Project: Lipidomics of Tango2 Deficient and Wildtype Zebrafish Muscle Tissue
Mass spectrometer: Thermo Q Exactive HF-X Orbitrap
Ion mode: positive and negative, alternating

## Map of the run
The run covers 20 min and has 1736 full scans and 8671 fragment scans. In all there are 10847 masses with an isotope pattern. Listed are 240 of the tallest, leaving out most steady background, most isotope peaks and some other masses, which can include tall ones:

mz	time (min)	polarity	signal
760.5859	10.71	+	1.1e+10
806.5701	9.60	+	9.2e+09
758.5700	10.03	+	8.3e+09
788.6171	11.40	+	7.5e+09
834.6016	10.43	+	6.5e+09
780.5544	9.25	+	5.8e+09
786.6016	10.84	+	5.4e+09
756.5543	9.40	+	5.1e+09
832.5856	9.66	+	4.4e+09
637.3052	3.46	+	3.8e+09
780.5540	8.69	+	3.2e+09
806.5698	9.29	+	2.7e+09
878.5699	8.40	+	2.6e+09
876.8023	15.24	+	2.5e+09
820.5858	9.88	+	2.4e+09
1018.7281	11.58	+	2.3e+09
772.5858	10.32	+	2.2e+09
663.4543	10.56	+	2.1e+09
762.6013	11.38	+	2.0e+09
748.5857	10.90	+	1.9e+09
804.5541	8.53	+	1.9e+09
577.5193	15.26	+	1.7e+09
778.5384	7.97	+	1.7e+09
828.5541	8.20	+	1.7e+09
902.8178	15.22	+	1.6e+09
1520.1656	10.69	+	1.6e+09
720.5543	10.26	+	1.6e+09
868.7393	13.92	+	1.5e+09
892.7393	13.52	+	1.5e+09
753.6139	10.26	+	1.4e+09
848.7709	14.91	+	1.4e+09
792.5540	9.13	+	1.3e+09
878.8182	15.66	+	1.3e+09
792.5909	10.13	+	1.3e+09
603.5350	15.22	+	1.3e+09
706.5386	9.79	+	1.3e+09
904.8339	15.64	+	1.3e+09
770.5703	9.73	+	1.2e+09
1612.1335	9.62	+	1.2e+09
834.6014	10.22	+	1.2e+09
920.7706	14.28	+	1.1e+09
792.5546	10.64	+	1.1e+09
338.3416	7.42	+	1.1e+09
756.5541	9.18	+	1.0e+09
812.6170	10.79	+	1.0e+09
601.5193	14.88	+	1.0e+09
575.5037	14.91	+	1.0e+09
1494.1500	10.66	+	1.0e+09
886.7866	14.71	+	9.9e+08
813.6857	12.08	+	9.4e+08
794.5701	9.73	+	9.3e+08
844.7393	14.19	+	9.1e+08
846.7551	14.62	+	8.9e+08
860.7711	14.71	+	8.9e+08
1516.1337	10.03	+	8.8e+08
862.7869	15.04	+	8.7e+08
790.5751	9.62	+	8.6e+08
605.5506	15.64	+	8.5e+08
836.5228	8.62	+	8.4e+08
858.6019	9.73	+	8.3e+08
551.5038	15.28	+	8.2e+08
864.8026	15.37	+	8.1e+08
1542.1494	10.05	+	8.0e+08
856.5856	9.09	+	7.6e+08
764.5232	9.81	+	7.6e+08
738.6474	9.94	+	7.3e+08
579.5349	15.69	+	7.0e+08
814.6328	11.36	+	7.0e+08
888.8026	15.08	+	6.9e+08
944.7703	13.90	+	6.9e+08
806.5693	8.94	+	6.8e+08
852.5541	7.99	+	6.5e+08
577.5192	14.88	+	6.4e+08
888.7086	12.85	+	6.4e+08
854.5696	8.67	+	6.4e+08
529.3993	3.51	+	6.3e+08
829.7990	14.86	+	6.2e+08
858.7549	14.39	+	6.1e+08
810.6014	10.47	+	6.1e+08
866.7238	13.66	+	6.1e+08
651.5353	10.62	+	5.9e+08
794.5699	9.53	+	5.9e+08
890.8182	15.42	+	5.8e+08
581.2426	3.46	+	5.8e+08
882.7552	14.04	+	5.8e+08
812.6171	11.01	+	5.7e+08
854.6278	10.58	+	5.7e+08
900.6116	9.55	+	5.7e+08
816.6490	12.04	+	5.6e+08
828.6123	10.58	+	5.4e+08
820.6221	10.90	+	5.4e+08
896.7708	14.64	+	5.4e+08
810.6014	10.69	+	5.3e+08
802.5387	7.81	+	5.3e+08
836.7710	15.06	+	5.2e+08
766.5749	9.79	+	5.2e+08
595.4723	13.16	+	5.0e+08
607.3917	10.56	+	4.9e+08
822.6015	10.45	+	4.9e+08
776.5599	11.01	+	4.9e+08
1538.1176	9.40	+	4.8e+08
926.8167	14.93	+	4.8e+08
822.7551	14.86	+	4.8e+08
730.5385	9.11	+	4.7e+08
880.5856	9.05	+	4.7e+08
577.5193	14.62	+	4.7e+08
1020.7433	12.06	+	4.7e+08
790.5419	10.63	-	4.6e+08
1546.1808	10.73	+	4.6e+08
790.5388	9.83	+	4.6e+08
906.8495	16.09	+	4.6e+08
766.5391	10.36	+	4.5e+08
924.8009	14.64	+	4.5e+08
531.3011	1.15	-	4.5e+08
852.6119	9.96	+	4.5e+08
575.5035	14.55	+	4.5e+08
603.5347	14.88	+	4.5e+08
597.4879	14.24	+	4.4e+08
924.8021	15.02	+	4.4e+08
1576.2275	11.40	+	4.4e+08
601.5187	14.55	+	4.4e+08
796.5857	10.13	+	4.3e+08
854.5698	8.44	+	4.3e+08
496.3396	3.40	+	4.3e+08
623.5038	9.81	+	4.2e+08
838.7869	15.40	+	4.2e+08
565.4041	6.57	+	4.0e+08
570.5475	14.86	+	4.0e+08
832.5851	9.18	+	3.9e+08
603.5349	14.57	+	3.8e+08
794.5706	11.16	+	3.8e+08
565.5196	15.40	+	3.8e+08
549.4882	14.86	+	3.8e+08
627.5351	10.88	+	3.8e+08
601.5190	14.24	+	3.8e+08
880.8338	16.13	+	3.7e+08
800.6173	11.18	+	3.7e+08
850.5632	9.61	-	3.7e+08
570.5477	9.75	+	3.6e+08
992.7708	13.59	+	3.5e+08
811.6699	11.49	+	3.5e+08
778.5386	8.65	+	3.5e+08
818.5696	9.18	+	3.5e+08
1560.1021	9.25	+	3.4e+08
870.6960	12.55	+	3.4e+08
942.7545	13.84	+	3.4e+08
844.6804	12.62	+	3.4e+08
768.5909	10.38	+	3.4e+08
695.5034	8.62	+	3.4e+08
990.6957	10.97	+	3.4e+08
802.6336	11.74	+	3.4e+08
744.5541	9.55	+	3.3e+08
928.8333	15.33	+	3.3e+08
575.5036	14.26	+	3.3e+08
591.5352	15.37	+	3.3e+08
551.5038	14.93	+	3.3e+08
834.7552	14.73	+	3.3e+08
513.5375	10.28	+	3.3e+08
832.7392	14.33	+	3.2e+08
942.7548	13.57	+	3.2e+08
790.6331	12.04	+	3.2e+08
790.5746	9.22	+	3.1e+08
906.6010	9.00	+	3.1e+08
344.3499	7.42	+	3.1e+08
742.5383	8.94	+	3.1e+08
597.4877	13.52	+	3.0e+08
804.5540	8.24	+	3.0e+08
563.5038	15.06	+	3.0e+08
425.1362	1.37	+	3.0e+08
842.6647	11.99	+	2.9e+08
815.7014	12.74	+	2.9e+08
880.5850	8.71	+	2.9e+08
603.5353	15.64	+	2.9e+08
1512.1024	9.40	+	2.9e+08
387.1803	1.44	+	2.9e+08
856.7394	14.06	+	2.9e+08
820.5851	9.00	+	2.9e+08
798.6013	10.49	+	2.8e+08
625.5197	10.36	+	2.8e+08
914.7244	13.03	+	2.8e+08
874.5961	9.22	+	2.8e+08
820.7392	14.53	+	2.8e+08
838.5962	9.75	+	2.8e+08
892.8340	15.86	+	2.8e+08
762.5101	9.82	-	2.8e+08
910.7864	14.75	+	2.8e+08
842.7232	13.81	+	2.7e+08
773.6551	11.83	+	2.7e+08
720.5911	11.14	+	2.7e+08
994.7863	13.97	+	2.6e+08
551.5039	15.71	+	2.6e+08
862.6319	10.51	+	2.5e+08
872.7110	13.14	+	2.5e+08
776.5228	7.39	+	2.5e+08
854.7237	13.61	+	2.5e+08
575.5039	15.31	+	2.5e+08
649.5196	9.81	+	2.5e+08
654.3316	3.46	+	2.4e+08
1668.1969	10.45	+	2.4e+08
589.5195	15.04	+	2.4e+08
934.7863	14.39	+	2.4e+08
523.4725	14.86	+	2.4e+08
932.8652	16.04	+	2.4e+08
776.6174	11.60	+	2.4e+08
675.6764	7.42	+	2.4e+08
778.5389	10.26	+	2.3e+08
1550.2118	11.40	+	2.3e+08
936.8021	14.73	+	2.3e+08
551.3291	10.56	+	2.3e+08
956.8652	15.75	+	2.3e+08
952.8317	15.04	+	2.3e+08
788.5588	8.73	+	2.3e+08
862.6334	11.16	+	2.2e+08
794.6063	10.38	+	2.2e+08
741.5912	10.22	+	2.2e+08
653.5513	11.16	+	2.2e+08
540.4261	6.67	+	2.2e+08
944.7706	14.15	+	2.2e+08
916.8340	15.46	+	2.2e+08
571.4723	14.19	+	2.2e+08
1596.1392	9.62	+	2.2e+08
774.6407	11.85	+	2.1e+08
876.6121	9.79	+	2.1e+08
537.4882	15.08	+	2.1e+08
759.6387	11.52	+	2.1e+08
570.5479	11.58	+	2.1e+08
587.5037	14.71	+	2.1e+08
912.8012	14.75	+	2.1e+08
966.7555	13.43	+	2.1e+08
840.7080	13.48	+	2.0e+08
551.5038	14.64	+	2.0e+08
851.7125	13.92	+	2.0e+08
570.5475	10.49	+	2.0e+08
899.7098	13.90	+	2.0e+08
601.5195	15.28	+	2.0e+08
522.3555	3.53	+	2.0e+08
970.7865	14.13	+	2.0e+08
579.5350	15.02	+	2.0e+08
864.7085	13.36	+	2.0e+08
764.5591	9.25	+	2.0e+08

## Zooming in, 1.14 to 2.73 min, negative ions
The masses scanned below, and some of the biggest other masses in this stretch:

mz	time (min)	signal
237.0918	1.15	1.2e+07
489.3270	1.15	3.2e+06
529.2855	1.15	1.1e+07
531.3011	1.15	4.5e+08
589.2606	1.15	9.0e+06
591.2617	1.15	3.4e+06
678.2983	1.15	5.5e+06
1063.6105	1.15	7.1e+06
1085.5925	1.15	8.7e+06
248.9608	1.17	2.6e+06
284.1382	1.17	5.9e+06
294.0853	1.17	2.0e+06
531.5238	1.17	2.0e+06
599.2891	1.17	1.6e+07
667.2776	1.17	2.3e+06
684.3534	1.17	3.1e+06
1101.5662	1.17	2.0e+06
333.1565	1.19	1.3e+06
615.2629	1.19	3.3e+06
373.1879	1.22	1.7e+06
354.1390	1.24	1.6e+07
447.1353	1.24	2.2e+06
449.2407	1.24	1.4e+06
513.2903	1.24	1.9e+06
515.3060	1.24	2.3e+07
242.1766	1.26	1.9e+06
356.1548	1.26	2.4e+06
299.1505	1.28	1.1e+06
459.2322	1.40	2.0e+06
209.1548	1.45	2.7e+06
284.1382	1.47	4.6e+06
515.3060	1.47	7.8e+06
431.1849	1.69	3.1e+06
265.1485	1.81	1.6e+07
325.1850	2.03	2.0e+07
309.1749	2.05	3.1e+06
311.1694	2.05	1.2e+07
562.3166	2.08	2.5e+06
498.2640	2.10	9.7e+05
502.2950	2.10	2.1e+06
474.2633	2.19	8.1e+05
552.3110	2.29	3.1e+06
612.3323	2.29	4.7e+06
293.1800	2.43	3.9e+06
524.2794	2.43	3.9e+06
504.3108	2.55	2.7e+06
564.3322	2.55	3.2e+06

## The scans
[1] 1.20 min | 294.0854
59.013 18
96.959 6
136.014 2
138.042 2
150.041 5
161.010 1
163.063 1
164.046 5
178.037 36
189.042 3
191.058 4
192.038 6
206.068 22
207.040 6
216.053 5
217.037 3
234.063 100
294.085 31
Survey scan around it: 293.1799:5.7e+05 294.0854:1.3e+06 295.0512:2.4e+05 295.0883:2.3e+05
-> Tentative composition C11H12N5O5-. Another ion of the same compound would help confirm this.
Peak formulas, by exact mass:
  150.041 C4H8NO5-
  206.068 C8H8N5O2- loss of C3H4O3
  216.053 C9H6N5O2- loss of C2H6O3
  234.063 C9H8N5O3- loss of C2H4O2
  294.085 C11H12N5O5- (precursor)

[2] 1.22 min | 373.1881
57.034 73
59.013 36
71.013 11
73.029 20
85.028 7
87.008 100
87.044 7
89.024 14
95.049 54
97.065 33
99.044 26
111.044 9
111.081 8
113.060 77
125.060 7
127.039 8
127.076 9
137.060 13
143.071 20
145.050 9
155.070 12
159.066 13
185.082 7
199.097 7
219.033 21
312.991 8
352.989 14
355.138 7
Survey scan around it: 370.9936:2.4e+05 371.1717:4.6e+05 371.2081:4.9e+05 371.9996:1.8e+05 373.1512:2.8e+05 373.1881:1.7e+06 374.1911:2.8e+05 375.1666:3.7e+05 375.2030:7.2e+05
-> Ranked ion formulas (unconfirmed): C19H25N4O4-, score 0.47. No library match.

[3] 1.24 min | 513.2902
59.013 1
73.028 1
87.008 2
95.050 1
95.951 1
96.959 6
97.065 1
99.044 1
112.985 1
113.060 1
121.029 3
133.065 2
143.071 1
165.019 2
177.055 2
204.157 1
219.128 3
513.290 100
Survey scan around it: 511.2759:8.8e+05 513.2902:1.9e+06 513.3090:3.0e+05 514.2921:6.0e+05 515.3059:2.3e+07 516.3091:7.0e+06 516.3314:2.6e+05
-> Tentative composition C27H45O7S-. Another ion of the same compound would help confirm this.

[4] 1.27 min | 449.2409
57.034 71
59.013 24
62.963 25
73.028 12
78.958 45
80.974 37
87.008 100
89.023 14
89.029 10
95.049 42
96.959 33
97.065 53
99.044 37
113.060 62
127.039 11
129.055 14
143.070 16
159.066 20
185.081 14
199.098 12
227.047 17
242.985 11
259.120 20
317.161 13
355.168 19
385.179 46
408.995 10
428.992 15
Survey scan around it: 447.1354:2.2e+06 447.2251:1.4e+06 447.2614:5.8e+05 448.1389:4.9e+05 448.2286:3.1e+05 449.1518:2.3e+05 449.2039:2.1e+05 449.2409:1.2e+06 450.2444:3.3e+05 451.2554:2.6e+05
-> Ranked ion formulas (unconfirmed): C22H33N4O6-, score 0.14. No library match.

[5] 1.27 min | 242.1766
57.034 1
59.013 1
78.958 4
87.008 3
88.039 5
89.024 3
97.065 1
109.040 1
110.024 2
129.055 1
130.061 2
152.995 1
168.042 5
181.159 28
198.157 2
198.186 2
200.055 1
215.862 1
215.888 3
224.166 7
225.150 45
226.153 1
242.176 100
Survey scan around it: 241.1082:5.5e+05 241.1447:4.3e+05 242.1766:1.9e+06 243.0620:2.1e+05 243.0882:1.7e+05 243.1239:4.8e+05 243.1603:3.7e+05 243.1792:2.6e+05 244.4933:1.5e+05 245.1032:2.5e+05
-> Tentative composition C13H24NO3-. The call may need more than this one scan.
Peak formulas, by exact mass:
  224.166 C13H22NO2- loss of H2O
  225.150 C13H21O3- loss of NH3
  242.176 C13H24NO3- (precursor)
Candidates for C13H25NO3 [M-H]-, with the chance of each:
  13-amino-13-oxotridecanoic acid, NC(=O)CCCCCCCCCCCC(=O)O (in silico): 14%
  other: 86%

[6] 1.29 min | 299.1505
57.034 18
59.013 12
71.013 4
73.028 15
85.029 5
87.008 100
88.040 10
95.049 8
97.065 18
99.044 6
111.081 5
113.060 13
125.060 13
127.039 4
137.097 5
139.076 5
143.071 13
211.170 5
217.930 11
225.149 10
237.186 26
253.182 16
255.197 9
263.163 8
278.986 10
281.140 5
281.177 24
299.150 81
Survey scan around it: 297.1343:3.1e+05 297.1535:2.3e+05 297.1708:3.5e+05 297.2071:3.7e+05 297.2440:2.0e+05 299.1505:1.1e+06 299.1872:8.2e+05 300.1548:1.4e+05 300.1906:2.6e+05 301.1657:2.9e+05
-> Ion formula C15H23O6-; adduct and structure open. Another ion of the same compound would help confirm this.

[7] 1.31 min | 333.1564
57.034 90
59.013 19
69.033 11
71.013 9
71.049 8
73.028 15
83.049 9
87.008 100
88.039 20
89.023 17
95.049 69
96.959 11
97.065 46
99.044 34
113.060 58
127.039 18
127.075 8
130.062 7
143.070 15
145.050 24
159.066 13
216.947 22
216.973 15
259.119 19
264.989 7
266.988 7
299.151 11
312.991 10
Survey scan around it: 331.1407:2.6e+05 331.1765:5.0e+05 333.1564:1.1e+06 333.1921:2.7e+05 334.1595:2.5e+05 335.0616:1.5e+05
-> Ranked ion formulas (unconfirmed): C16H21N4O4-, score 0.23. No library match.

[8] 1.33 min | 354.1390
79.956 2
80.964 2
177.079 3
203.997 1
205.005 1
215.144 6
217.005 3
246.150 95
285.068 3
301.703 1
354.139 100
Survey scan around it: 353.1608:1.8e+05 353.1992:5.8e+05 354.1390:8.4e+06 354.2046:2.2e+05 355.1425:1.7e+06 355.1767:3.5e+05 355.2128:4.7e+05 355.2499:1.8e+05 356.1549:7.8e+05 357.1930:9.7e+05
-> Ranked ion formulas (unconfirmed): C17H24NO5S-, score 0.83. The first would be C17H25NO5S as [M-H]-. Assuming C17H24NO5S-: assigned product ions: 246.150 C15H20NO2-, 215.144 C15H19O-. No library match.

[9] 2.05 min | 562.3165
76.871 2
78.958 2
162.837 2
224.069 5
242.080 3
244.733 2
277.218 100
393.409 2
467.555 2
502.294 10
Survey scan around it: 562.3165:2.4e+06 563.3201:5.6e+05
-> LPC 18:3, C26H48NO7P, [M+HCOO]-; lysophosphatidylcholine by its class-specific fragments.
Peak formulas, by exact mass:
  277.218 C18H29O2-
  502.294 C25H45NO7P- loss of C2H4O2

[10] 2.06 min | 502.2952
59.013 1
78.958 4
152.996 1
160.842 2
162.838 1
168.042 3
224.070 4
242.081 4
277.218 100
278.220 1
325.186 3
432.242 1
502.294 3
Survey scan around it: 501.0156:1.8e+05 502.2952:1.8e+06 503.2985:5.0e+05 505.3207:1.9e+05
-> Likely formula C25H46NO7P ([M-H]-, ion C25H45NO7P-). Class: Glycerophospholipids.
Peak formulas, by exact mass:
  224.070 C7H15NO5P-
  277.218 C18H29O2-
  502.294 C25H45NO7P- (precursor)
Candidates for C25H46NO7P [M-H]-, with the chance of each:
  CCC=CCC=CCC=CCCCCCCCC(=O)OCC(O)COP(=O)(O)OCCN(C)C: 43%
  other: 57%

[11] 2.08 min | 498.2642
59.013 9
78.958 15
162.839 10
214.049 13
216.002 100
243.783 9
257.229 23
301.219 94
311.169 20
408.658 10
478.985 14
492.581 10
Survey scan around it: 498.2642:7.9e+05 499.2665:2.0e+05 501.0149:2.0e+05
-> Level 3: LPE 20:5 | C25H42NO7P | [M-H]-.
Peak formulas, by exact mass:
  214.049 C5H13NO6P-
  257.229 C19H29-
  301.219 C20H29O2-

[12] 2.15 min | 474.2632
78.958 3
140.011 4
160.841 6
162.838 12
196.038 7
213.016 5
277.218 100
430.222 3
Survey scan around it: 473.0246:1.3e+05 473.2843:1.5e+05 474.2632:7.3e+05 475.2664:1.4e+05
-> lysophosphatidylethanolamine; LPE 18:3; C23H42NO7P; [M-H]-.
Peak formulas, by exact mass:
  196.038 C5H11NO5P-
  277.218 C18H29O2-

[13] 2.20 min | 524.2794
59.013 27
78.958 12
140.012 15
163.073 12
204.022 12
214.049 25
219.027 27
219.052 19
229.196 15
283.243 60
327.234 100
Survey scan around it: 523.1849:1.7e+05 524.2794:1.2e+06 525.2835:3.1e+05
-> Lipid: LPE 22:6 (C27H44NO7P, [M-H]-).
Peak formulas, by exact mass:
  140.012 C2H7NO4P-
  214.049 C5H13NO6P-
  229.196 C17H25-
  327.234 C22H31O2-

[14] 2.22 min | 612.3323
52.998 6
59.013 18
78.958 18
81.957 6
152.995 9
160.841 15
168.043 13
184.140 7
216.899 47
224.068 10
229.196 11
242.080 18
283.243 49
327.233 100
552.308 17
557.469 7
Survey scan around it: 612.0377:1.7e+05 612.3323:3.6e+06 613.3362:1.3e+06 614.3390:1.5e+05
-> [M+HCOO]- of LPC 22:6, C30H50NO7P (rule-based lipid annotation).
Peak formulas, by exact mass:
  168.043 C8H8O4-•
  229.196 C17H25-
  242.080 C7H17NO6P-

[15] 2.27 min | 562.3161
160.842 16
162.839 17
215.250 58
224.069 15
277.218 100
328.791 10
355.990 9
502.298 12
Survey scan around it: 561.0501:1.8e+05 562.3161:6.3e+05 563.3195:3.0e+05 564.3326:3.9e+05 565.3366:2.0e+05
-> LPC 18:3, C26H48NO7P, [M+HCOO]-; lysophosphatidylcholine by its class-specific fragments.
Peak formulas, by exact mass:
  277.218 C18H29O2-
  502.298 C25H45NO7P- loss of C2H4O2

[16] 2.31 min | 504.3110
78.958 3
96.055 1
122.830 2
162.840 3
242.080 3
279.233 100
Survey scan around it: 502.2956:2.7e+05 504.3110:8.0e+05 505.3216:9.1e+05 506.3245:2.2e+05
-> Likely formula C25H48NO7P ([M-H]-, ion C25H47NO7P-). Class: Glycerophospholipids.
Peak formulas, by exact mass:
  279.233 C18H31O2-
Candidates for C25H48NO7P [M-H]-, with the chance of each:
  CCCCCC=CCC=CCCCCCCCC(=O)OCC(O)COP(=O)(O)OCCN(C)C (in silico): 13%
  CCCCCC=CCC=CCCCCCCCC(=O)OC(CO)COP(=O)(O)OCCN(C)C: 13%
  other: 74%

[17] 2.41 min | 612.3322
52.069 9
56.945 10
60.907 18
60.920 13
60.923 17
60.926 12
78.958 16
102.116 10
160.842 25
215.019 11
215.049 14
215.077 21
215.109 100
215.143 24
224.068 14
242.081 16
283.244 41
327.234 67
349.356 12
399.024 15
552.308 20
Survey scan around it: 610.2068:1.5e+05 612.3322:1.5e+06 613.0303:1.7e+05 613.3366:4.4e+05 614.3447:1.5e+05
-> [M+HCOO]- of LPC 22:6, C30H50NO7P (rule-based lipid annotation).
Peak formulas, by exact mass:
  215.049 C9H12O4P-
  215.109 C14H15O2-
  242.081 C7H17NO6P-
  283.244 C21H31-
  327.234 C22H31O2-

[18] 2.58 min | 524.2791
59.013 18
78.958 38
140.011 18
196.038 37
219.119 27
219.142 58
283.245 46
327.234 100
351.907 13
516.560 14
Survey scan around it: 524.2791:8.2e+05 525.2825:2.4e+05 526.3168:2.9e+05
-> lysophosphatidylethanolamine; LPE 22:6; C27H44NO7P; [M-H]-.
Peak formulas, by exact mass:
  196.038 C5H11NO5P-
  219.119 C17H15-
  283.245 C21H31-
  327.234 C22H31O2-

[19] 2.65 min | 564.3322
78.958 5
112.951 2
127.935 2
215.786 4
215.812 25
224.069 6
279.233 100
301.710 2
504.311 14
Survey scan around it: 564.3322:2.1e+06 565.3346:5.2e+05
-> LPC 18:2, C26H50NO7P, [M+HCOO]-; lysophosphatidylcholine by its class-specific fragments.
Peak formulas, by exact mass:
  279.233 C18H31O2-
  504.311 C25H47NO7P- loss of C2H4O2

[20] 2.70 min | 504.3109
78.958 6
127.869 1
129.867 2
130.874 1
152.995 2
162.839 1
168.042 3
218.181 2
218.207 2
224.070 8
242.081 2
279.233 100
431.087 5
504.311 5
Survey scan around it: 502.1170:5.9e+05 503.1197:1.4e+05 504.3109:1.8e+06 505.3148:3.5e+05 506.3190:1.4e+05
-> Comes out with scan 19, which has this ion among its fragments, so it may be a piece formed before the scan. Going by this scan only: Likely formula C25H48NO7P ([M-H]-, ion C25H47NO7P-). Class: Glycerophospholipids.
Peak formulas, by exact mass:
  224.070 C7H15NO5P-
  279.233 C18H31O2-
  504.311 C25H47NO7P- (precursor)
Candidates for C25H48NO7P [M-H]-, with the chance of each:
  CCCCCC=CCC=CCCCCCCCC(=O)OCC(O)COP(=O)(O)OCCN(C)C (in silico): 13%
  CCCCCC=CCC=CCCCCCCCC(=O)OC(CO)COP(=O)(O)OCCN(C)C: 13%
  other: 74%

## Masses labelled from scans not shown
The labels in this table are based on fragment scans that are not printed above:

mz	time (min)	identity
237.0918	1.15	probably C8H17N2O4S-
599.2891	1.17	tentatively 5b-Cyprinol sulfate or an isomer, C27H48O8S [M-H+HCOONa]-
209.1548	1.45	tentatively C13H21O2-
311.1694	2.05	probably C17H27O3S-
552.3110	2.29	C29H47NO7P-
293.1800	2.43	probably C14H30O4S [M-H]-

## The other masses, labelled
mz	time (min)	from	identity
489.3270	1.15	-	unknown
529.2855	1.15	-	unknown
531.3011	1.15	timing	probably [M-H]- of the molecule that gives 599.2891 (tentatively 5b-Cyprinol sulfate or an isomer)
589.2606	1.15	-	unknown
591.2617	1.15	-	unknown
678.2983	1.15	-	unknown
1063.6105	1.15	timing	probably [2M-H]- of the molecule that gives 599.2891 (tentatively 5b-Cyprinol sulfate or an isomer)
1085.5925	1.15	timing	probably [2M+Na-2H]- of the molecule that gives 599.2891 (tentatively 5b-Cyprinol sulfate or an isomer)
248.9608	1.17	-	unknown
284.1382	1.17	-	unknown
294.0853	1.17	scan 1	tentatively C11H12N5O5-
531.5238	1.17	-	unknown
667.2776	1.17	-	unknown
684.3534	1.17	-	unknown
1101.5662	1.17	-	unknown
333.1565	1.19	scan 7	unknown
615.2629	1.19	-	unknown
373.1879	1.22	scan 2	unknown
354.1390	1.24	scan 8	unknown
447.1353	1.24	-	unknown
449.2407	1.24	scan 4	unknown
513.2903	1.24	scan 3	tentatively C27H45O7S-
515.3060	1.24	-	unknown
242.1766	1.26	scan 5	tentatively C13H24NO3-
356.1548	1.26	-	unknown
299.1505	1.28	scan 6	probably C15H23O6-
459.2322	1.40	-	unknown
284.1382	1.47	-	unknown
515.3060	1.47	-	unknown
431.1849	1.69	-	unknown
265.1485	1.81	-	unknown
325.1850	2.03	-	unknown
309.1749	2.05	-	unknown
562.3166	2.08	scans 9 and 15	LPC 18:3, C26H48NO7P [M+HCOO]-
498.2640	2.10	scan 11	LPE 20:5, C25H42NO7P [M-H]-
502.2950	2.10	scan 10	probably C25H46NO7P [M-H]-
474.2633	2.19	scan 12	LPE 18:3, C23H42NO7P [M-H]-
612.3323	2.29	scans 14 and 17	LPC 22:6, C30H50NO7P [M+HCOO]-
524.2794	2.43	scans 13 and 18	LPE 22:6, C27H44NO7P [M-H]-
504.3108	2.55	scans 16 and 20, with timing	C25H47NO7P-, probably an in-source fragment of the molecule that gives 564.3322 (LPC 18:2)
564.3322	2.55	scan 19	LPC 18:2, C26H50NO7P [M+HCOO]-

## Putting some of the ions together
- At 1.17 min, 4 masses probably come from one molecule, tentatively 5b-Cyprinol sulfate or an isomer (C27H48O8S): 599.2891 [M-H+HCOONa]-, 531.3011 [M-H]-, 1063.6105 [2M-H]- and 1085.5925 [2M+Na-2H]-.
- At 2.55 min, 2 masses probably come from one molecule, LPC 18:2 (C26H50NO7P): 564.3322 [M+HCOO]- and 504.3108 fragment.